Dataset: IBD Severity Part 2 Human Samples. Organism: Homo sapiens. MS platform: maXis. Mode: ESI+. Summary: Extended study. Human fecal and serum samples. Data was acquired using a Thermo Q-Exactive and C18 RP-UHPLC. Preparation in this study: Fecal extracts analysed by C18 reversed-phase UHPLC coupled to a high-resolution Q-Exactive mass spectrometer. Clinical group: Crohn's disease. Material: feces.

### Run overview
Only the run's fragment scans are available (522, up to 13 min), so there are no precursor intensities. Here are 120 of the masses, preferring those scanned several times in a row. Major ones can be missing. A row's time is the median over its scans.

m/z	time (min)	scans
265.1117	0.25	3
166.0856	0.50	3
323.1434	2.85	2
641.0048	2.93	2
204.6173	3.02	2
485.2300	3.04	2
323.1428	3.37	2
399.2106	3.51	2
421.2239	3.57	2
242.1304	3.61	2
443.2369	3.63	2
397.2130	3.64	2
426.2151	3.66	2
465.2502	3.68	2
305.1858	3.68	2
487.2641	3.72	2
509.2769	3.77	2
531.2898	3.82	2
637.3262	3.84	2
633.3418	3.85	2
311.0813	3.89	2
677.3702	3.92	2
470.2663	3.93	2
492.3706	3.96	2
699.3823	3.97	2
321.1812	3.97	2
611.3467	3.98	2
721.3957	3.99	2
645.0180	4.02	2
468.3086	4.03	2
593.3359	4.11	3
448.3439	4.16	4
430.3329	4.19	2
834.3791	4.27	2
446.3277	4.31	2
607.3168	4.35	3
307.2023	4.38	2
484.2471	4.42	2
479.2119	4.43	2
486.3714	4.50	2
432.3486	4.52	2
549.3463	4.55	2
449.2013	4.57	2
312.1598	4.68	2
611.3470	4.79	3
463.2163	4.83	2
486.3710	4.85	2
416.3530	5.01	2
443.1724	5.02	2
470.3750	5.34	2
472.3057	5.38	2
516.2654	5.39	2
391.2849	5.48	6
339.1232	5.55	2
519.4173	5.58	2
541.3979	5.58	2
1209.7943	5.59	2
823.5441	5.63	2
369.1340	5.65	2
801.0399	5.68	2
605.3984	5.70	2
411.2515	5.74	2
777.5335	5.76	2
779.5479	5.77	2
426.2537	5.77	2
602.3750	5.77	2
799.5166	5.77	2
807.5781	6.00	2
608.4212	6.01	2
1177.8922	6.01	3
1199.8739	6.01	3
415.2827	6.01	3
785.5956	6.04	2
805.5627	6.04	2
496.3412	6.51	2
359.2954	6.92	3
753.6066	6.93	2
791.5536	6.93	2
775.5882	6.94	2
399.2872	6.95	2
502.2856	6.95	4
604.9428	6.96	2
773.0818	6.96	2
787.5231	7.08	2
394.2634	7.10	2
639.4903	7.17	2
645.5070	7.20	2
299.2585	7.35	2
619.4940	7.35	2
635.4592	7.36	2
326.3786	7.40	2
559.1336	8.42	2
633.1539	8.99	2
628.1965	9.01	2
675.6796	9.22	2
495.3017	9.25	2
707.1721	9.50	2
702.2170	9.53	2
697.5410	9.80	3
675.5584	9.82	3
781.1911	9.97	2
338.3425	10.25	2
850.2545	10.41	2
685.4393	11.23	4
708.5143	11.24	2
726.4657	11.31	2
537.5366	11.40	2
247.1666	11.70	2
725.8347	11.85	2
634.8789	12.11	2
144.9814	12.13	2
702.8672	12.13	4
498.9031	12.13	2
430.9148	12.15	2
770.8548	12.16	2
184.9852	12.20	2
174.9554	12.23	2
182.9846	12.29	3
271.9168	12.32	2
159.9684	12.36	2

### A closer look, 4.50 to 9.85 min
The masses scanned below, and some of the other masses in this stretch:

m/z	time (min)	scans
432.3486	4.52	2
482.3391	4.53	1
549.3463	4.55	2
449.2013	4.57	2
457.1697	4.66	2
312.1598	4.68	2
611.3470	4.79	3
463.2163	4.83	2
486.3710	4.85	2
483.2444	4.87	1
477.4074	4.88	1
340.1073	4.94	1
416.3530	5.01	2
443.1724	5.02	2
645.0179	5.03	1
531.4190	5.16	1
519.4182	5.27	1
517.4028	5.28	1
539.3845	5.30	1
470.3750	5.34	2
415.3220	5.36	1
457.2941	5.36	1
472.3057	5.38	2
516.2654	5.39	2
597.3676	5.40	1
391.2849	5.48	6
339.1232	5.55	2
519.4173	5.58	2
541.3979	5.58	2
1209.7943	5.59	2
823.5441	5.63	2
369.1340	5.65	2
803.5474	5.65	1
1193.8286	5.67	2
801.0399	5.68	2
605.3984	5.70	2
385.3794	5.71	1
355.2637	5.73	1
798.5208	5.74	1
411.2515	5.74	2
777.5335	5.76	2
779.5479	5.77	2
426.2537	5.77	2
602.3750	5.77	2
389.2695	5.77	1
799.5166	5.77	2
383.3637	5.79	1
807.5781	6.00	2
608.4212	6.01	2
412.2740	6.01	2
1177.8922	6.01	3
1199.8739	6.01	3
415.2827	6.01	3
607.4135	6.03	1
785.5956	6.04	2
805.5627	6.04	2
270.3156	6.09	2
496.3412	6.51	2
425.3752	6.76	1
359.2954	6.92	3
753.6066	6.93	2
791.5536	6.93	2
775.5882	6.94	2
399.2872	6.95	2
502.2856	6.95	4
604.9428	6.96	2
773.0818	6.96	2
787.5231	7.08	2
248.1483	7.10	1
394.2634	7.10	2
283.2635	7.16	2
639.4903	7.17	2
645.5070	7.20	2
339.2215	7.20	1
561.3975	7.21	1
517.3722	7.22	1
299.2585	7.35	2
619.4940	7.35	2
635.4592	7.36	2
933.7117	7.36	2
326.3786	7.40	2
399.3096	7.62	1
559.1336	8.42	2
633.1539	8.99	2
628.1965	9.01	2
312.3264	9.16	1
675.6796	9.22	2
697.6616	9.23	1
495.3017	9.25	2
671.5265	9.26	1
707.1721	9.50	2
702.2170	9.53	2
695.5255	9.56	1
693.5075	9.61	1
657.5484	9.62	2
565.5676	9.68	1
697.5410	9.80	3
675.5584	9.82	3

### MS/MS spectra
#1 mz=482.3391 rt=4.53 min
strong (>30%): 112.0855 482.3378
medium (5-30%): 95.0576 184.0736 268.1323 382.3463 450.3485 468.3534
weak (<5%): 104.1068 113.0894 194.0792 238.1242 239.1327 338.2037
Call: Fragments with one fitting formula: 112.0855 C5H10N3+, 104.1068 C5H14NO+.

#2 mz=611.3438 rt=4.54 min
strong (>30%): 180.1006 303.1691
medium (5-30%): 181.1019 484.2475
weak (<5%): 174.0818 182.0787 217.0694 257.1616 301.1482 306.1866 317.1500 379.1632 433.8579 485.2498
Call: Ion C33H47N4O7+, likely [M+H]+ of C33H46N4O7; structure open. Class: Tetrapyrroles and derivatives.
Annotated peaks:
- 180.1006 = C10H14NO2+
- 303.1691 = C17H23N2O3+
- 317.1500 = C22H21O2+

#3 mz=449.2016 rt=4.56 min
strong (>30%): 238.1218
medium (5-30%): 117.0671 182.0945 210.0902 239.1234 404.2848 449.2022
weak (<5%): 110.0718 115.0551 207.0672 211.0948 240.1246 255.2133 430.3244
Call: [M+H]+ of C27H29ClN2O2, probably NC(=O)C(CCN1CCC(O)(c2ccc(Cl)cc2)CC1)(c1ccccc1)c1ccccc1. Class: Benzene and substituted derivatives.
Annotated peaks:
- 182.0945 = C13H12N+
- 210.0902 = C14H12NO+ from *C(C(N)=O)(c1ccccc1)c1ccccc1
- 238.1218 = C16H16NO+ from *CCC(C(N)=O)(c1ccccc1)c1ccccc1
Candidates for C27H29ClN2O2 [M+H]+, with the chance of each:
- NC(=O)C(CCN1CCC(O)(c2ccc(Cl)cc2)CC1)(c1ccccc1)c1ccccc1 (0.77)
- something else (0.23)

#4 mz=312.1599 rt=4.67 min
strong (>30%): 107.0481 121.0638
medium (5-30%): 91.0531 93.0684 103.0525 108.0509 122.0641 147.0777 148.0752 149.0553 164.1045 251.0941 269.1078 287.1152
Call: Fragments with one fitting formula: 121.0638 C8H9O+, 103.0525 C8H7+, 93.0684 C7H9+, 91.0531 C7H7+.

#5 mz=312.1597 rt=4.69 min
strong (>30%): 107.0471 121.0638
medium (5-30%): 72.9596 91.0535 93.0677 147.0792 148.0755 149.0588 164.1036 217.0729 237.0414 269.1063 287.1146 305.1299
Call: Ion formula probably C19H22NO3+. The call may need more than this one scan. Much of the strong signal is not assigned to this ion.

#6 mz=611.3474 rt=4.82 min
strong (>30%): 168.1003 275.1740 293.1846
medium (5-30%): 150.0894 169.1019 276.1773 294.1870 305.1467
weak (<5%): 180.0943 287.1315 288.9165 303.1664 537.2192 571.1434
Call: Ion C33H47N4O7+, likely [M+H]+ of C33H46N4O7; structure open. Class: Tetrapyrroles and derivatives. This scan alone may not settle the call.
Annotated peaks:
- 150.0894 = C9H12NO+
- 168.1003 = C9H14NO2+
- 275.1740 = C16H23N2O2+
- 293.1846 = C16H25N2O3+
- 305.1467 = C16H21N2O4+

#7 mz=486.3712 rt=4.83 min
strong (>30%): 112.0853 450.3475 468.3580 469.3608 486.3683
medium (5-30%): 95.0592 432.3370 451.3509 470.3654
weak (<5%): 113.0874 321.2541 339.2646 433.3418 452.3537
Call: Fragments with one fitting formula: 112.0853 C5H10N3+, 95.0592 C5H7N2+.

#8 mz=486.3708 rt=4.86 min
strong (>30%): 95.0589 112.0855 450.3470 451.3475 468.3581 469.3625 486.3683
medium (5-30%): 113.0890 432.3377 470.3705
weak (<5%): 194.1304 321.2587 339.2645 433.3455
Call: Neutral losses: 2 H2O to 450.3470. Fragments with one fitting formula: 112.0855 C5H10N3+, 95.0589 C5H7N2+.

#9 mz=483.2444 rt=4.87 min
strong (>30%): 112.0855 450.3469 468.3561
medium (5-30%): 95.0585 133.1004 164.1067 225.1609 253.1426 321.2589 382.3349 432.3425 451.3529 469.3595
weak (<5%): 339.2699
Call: Fragments with one fitting formula: 133.1004 C10H13+, 112.0855 C5H10N3+.

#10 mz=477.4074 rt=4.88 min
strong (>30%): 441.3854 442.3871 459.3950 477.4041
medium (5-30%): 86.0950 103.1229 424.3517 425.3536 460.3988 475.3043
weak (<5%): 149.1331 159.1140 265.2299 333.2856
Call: Fragments with one fitting formula: 103.1229 C5H15N2+, 86.0950 C5H12N+.

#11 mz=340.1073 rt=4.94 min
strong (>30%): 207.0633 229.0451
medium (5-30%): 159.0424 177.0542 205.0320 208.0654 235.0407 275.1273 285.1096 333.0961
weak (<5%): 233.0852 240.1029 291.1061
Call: No annotation.

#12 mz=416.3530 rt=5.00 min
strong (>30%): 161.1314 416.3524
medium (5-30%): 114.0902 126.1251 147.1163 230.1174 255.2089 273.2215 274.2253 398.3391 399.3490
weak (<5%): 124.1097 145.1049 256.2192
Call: Neutral losses: H2O to 398.3391. Fragments with one fitting formula: 161.1314 C12H17+, 147.1163 C11H15+.

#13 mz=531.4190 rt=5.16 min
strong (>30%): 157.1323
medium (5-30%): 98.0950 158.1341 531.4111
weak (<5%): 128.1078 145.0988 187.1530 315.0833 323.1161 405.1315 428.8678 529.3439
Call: Fragments with one fitting formula: 157.1323 C8H17N2O+, 98.0950 C6H12N+.

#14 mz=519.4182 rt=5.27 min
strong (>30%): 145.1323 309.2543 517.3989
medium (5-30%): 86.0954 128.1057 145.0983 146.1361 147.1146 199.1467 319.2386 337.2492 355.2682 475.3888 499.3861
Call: Fragments with one fitting formula: 145.1323 C7H17N2O+, 86.0954 C5H12N+.

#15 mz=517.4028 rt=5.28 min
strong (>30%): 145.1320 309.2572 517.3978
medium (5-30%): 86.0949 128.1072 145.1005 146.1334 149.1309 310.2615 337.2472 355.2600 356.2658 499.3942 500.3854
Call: Ion C31H53N2O4+, likely [M+H]+ of C31H52N2O4; structure open. Class: Steroids and steroid derivatives.
Annotated peaks:
- 86.0949 = C5H12N+
- 145.1005 = C11H13+
- 145.1320 = C7H17N2O+
- 149.1309 = C11H17+
- 337.2472 = C19H33N2O3+
- 355.2600 = C24H35O2+
- 517.3978 = C31H53N2O4+ precursor
Candidates for C31H52N2O4 [M+H]+, with the chance of each:
- CC(=O)NCCCCCNC(=O)CCC(C)C1CCC2C3CCC4CC(O)CCC4(C)C3CC(=O)C12C (in silico) (0.14)
- CC(=O)NCCCCCNC(=O)CCC(C)C1CCC2C3C(O)CC4CC(=O)CCC4(C)C3CCC12C (in silico) (0.04)
- something else (0.82)

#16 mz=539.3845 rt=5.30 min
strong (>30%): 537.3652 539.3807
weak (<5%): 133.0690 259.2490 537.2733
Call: Elutes with scan 15, and the two masses fit one molecule, C31H52N2O4, as [M+H]+ there and [M+Na]+ here. So this ion is probably C31H52N2NaO4+.

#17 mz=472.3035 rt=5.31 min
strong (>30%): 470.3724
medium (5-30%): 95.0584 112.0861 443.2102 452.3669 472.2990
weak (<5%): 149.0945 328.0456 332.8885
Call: The ion is C26H43NNaO5+. This scan alone may not settle the call. Much of the strong signal is not assigned to this ion.

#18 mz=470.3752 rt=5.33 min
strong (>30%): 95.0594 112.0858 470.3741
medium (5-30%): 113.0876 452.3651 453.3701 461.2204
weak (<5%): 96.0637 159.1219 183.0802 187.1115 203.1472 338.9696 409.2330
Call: Fragments with one fitting formula: 112.0858 C5H10N3+, 95.0594 C5H7N2+. Candidate ion formulas, none certain: C29H48N3O2+ 0.44.

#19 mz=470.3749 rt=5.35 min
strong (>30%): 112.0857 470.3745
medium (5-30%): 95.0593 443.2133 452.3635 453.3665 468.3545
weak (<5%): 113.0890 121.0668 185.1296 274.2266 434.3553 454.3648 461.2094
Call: Candidate ion formulas, none certain: C29H48N3O2+ 0.79. If right, neutral C29H47N3O2, [M+H]+. If C29H48N3O2+: fragment formulas: 112.0857 C5H10N3+, 95.0593 C5H7N2+. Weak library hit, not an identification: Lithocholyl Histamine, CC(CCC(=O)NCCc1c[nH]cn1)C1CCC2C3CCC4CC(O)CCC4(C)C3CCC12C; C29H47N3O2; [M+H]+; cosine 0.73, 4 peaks.

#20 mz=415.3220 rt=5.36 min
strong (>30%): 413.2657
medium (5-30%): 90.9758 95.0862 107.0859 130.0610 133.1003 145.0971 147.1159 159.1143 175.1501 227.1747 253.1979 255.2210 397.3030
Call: Fragments with one fitting formula: 147.1159 C11H15+, 133.1003 C10H13+.

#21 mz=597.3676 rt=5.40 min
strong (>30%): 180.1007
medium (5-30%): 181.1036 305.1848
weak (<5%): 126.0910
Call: [M+H]+ of C33H48N4O6, probably Stercobilinogen, CCC1C(=O)NC(Cc2[nH]c(Cc3[nH]c(CC4NC(=O)C(C)C4CC)c(C)c3CCC(=O)O)c(CCC(=O)O)c2C)C1C. Class: Tetrapyrroles and derivatives.
Annotated peaks:
- 180.1007 = C10H14NO2+
- 305.1848 = C17H25N2O3+
Candidates for C33H48N4O6 [M+H]+, with the chance of each:
- Stercobilinogen, CCC1C(=O)NC(Cc2[nH]c(Cc3[nH]c(CC4NC(=O)C(C)C4CC)c(C)c3CCC(=O)O)c(CCC(=O)O)c2C)C1C (0.72)
- something else (0.28)

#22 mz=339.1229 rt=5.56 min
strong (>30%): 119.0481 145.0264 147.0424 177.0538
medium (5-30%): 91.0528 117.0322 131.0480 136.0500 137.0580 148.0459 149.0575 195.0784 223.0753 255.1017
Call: [M+H]+ of Demethoxycurcumin (C20H18O5); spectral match. COc1cc(C=CC(=O)CC(=O)C=Cc2ccc(O)cc2)ccc1O. Compound class: Phenylpropanoids and polyketides / Diarylheptanoids.
Annotated peaks:
- 117.0322 = C8H5O+
- 119.0481 = C8H7O+ from *C=Cc1ccc(O)cc1
- 131.0480 = C9H7O+
- 137.0580 = C8H9O2+
- 145.0264 = C9H5O2+
- 147.0424 = C9H7O2+ coumaroyl acylium
- 149.0575 = C9H9O2+
- 177.0538 = C10H9O3+ feruloyl acylium
- 195.0784 = C14H11O+

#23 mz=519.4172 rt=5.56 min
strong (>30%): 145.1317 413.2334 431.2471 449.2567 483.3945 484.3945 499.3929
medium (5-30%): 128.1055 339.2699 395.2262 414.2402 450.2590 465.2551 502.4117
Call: Ion C31H55N2O4+, likely [M+H]+ of C31H54N2O4; structure open. Much of the strong signal is not assigned to this ion.

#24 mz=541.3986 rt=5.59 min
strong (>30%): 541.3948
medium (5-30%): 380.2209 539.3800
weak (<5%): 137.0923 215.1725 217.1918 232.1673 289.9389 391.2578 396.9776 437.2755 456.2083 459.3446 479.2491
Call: Appears at about the same time as scan 23, and together they fit one molecule, C31H54N2O4, as [M+H]+ there and [M+Na]+ here. The ion is then C31H54N2NaO4+.

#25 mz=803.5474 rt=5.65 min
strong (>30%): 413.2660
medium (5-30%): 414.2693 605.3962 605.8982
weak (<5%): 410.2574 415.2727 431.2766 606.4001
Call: The ion is C48H76NaO8+. Class: Steroids and steroid derivatives.
Annotated peaks:
- 413.2660 = C26H37O4+
- 605.3962 = C33H58NaO8+

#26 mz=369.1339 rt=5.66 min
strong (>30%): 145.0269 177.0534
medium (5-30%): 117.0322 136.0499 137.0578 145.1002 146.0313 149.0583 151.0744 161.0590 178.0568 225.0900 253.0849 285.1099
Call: Neutral formula C21H20O6 ([M+H]+); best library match curcumin, SMILES COc1cc(C=CC(=O)CC(=O)C=Cc2ccc(O)c(OC)c2)ccc1O. Compound class: Diarylheptanoids.
Annotated peaks:
- 117.0322 = C8H5O+
- 137.0578 = C8H9O2+
- 145.0269 = C9H5O2+
- 149.0583 = C9H9O2+ from *C=Cc1ccc(O)c(OC)c1
- 151.0744 = C9H11O2+ from *C=Cc1ccc(O)c(OC)c1
- 161.0590 = C10H9O2+
- 177.0534 = C10H9O3+ feruloyl acylium
- 225.0900 = C15H13O2+
- 253.0849 = C16H13O3+
- 285.1099 = C17H17O4+ loss of C4H4O2

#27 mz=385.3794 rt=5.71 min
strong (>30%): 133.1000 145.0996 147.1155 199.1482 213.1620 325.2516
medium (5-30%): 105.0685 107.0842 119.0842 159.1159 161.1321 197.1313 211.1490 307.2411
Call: Fragments with one fitting formula: 159.1159 C12H15+, 147.1155 C11H15+, 145.0996 C11H13+, 133.1000 C10H13+, 119.0842 C9H11+, 107.0842 C8H11+, 105.0685 C8H9+.

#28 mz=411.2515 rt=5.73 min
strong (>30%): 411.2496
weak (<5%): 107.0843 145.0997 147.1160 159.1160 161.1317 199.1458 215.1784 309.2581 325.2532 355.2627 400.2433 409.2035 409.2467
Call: Ion formula probably C24H36NaO4+.
Annotated peaks:
- 107.0843 = C8H11+
- 145.0997 = C11H13+
- 147.1160 = C11H15+
- 159.1160 = C12H15+
- 161.1317 = C12H17+
- 199.1458 = C15H19+
- 215.1784 = C16H23+

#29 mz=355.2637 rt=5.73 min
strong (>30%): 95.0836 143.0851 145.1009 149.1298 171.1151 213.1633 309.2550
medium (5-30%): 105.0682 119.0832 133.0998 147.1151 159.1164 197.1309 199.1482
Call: The ion is C24H35O2+. Class: Steroids and steroid derivatives. May be an in-source fragment.
Annotated peaks:
- 105.0682 = C8H9+
- 133.0998 = C10H13+
- 143.0851 = C11H11+
- 145.1009 = C11H13+
- 147.1151 = C11H15+
- 159.1164 = C12H15+
- 171.1151 = C13H15+
- 197.1309 = C15H17+
- 309.2550 = C23H33+ loss of CH2O2

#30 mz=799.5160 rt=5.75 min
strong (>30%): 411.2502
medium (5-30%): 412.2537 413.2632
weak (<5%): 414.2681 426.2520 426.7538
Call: The ion is C48H72NaO8+. Class: Steroids and steroid derivatives.
Annotated peaks:
- 411.2502 = C26H35O4+

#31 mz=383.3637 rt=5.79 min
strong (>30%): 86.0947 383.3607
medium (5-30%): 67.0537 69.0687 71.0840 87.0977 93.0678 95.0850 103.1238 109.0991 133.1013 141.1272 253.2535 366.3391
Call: Fragments with one fitting formula: 95.0850 C7H11+, 69.0687 C5H9+, 67.0537 C5H7+.

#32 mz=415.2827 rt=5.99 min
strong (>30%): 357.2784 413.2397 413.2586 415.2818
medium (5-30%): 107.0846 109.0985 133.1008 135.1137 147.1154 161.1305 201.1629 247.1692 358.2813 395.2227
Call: Fragments with one fitting formula: 161.1305 C12H17+, 147.1154 C11H15+, 133.1008 C10H13+, 107.0846 C8H11+.

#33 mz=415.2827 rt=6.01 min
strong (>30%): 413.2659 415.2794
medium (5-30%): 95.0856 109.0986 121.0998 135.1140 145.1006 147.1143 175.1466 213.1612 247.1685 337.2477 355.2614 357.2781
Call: The ion is C24H40NaO4+.

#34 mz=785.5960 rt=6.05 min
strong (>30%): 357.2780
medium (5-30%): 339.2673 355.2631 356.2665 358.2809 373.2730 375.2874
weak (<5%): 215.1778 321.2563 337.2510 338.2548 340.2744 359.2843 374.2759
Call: The ion is C48H81O8+. This scan alone may not settle the call.

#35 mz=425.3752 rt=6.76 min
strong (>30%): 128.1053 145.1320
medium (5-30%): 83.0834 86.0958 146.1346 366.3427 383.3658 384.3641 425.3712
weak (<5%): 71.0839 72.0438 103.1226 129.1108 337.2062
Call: Ion C25H49N2O3+, likely [M+H]+ of C25H48N2O3; structure open.
Annotated peaks:
- 86.0958 = C5H12N+
- 128.1053 = C7H14NO+
- 145.1320 = C7H17N2O+
- 425.3712 = C25H49N2O3+ precursor

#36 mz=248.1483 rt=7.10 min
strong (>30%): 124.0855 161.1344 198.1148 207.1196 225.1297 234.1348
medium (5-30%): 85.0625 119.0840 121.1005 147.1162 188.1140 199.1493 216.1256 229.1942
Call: Fragments with one fitting formula: 124.0855 C6H10N3+.

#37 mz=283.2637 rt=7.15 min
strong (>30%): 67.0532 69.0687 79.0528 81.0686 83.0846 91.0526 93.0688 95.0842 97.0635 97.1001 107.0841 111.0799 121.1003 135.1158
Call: The ion is C18H35O2+.
Annotated peaks:
- 67.0532 = C5H7+
- 69.0687 = C5H9+
- 79.0528 = C6H7+
- 81.0686 = C6H9+
- 83.0846 = C6H11+
- 91.0526 = C7H7+
- 93.0688 = C7H9+
- 95.0842 = C7H11+
- 97.0635 = C6H9O+
- 97.1001 = C7H13+
- 107.0841 = C8H11+
- 111.0799 = C7H11O+
- 121.1003 = C9H13+
- 135.1158 = C10H15+

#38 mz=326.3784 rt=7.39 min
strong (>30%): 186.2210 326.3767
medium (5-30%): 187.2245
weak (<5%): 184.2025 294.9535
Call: [M]+ of C22H48N: Didecyl-dimethylammonium, CCCCCCCCCC[N+](C)(C)CCCCCCCCCC, or an isomer much like it. Class: Organonitrogen compounds.
Annotated peaks:
- 186.2210 = C12H28N+
- 326.3767 = C22H48N+ precursor

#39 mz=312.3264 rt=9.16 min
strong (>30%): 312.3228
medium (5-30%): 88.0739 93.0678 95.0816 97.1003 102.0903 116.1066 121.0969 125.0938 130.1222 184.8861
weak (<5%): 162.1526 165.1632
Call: Ion C20H42NO+, likely [M+H]+ of C20H41NO; structure open.
Annotated peaks:
- 97.1003 = C7H13+
- 102.0903 = C5H12NO+
- 116.1066 = C6H14NO+
- 130.1222 = C7H16NO+
- 165.1632 = C12H21+
- 312.3228 = C20H42NO+ precursor
Candidates for C20H41NO [M+H]+, with the chance of each:
- Icosanamide, CCCCCCCCCCCCCCCCCCCC(N)=O (0.29)
- something else (0.71)

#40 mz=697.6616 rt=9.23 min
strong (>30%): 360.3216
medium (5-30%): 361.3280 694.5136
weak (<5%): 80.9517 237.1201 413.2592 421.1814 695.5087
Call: The ion is C44H86N2NaO2+. Another ion of the same compound would help confirm this.

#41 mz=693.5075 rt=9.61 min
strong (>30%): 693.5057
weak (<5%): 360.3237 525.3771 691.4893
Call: The ion is C43H66N4NaO2+.
Annotated peaks:
- 360.3237 = C24H42NO+
- 693.5057 = C43H66N4NaO2+ precursor

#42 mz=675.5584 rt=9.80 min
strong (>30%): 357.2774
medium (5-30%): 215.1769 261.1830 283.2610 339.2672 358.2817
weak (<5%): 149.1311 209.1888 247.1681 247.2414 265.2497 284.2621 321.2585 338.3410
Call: The ion is C42H75O6+. Class: Steroids and steroid derivatives.
Annotated peaks:
- 149.1311 = C11H17+
- 215.1769 = C16H23+
- 247.1681 = C16H23O2+
- 261.1830 = C17H25O2+
- 265.2497 = C18H33O+
- 283.2610 = C18H35O2+
- 339.2672 = C24H35O+
- 357.2774 = C24H37O2+

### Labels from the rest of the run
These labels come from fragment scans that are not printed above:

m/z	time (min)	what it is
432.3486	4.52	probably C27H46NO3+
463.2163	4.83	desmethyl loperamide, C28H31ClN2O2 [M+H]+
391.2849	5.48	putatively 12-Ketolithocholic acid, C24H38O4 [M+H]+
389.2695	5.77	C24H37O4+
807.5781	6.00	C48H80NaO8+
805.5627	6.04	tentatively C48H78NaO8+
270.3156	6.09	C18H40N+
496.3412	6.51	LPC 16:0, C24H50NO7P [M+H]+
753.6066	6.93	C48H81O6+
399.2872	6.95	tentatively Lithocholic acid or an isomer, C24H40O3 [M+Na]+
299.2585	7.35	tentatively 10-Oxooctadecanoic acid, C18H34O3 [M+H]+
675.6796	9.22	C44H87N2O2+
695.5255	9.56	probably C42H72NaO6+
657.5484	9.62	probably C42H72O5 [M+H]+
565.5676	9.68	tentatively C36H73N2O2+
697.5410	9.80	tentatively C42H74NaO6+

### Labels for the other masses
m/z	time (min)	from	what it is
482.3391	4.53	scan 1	unknown
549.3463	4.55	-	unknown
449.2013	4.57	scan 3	likely NC(=O)C(CCN1CCC(O)(c2ccc(Cl)cc2)CC1)(c1ccccc1)c1ccccc1, C27H29ClN2O2 [M+H]+
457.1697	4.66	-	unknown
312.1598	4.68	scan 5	tentatively C19H22NO3+ (the spectrum may be mixed)
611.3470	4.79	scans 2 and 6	probably C33H46N4O7 [M+H]+
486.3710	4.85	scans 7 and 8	unknown
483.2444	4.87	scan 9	unknown
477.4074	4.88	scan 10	unknown
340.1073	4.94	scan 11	unknown
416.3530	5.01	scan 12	unknown
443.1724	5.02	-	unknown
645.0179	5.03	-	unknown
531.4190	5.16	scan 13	unknown
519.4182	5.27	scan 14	unknown
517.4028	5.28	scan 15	probably C31H52N2O4 [M+H]+
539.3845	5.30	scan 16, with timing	probably [M+Na]+ of the molecule that gives 517.4028 (C31H52N2O4)
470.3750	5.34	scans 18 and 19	unknown
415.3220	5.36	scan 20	unknown
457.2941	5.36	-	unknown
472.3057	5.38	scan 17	probably C26H43NNaO5+ (the spectrum may be mixed)
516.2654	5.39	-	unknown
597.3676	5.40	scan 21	likely Stercobilinogen, C33H48N4O6 [M+H]+
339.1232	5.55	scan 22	putatively Demethoxycurcumin, C20H18O5 [M+H]+
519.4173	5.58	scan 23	probably C31H54N2O4 [M+H]+ (the spectrum may be mixed)
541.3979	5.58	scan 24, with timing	probably [M+Na]+ of the molecule that gives 519.4173 (C31H54N2O4)
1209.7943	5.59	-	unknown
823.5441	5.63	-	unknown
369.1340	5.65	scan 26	putatively curcumin, C21H20O6 [M+H]+
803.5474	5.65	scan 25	C48H76NaO8+
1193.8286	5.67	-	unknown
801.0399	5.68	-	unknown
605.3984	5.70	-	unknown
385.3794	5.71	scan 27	unknown
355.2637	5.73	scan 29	C24H35O2+
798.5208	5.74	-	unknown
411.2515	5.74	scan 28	tentatively C24H36NaO4+
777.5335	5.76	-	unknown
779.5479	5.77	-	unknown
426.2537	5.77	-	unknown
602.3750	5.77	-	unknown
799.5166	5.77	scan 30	C48H72NaO8+
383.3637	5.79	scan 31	unknown
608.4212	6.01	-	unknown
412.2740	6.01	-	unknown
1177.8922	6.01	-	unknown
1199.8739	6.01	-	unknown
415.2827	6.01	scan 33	probably C24H40NaO4+
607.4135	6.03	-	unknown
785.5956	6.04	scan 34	probably C48H81O8+
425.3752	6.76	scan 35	probably C25H48N2O3 [M+H]+
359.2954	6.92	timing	probably [M+H-H2O]+ of the molecule that gives 399.2872 (tentatively Lithocholic acid or an isomer)
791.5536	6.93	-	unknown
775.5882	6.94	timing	probably [2M+Na]+ of the molecule that gives 399.2872 (tentatively Lithocholic acid or an isomer)
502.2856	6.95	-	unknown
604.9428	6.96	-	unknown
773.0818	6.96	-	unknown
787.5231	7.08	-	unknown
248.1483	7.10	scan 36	unknown
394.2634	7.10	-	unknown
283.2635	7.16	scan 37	C18H35O2+
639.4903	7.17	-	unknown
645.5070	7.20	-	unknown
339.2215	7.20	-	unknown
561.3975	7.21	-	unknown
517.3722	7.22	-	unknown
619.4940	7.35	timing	probably [2M+Na]+ of the molecule that gives 299.2585 (tentatively 10-Oxooctadecanoic acid)
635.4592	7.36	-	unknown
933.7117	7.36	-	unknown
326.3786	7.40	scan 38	Didecyl-dimethylammonium or an isomer, C22H48N [M]+, usually a lab contaminant
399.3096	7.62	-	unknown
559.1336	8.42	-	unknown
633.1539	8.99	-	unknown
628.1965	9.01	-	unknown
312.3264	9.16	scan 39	probably C20H41NO [M+H]+
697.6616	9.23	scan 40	probably C44H86N2NaO2+
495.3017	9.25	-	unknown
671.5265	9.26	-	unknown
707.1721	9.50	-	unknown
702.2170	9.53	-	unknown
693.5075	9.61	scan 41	C43H66N4NaO2+
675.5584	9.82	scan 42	C42H75O6+

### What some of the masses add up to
- At 5.28 min, 2 masses probably come from one molecule, C31H52N2O4: 517.4028 [M+H]+ and 539.3845 [M+Na]+.
- At 5.58 min, 2 masses probably come from one molecule, C31H54N2O4: 519.4173 [M+H]+ and 541.3979 [M+Na]+.
- At 6.95 min, 3 masses probably come from one molecule, tentatively Lithocholic acid or an isomer (C24H40O3): 399.2872 [M+Na]+, 359.2954 [M+H-H2O]+ and 775.5882 [2M+Na]+.
- At 7.35 min, 2 masses probably come from one molecule, tentatively 10-Oxooctadecanoic acid (C18H34O3): 299.2585 [M+H]+ and 619.4940 [2M+Na]+.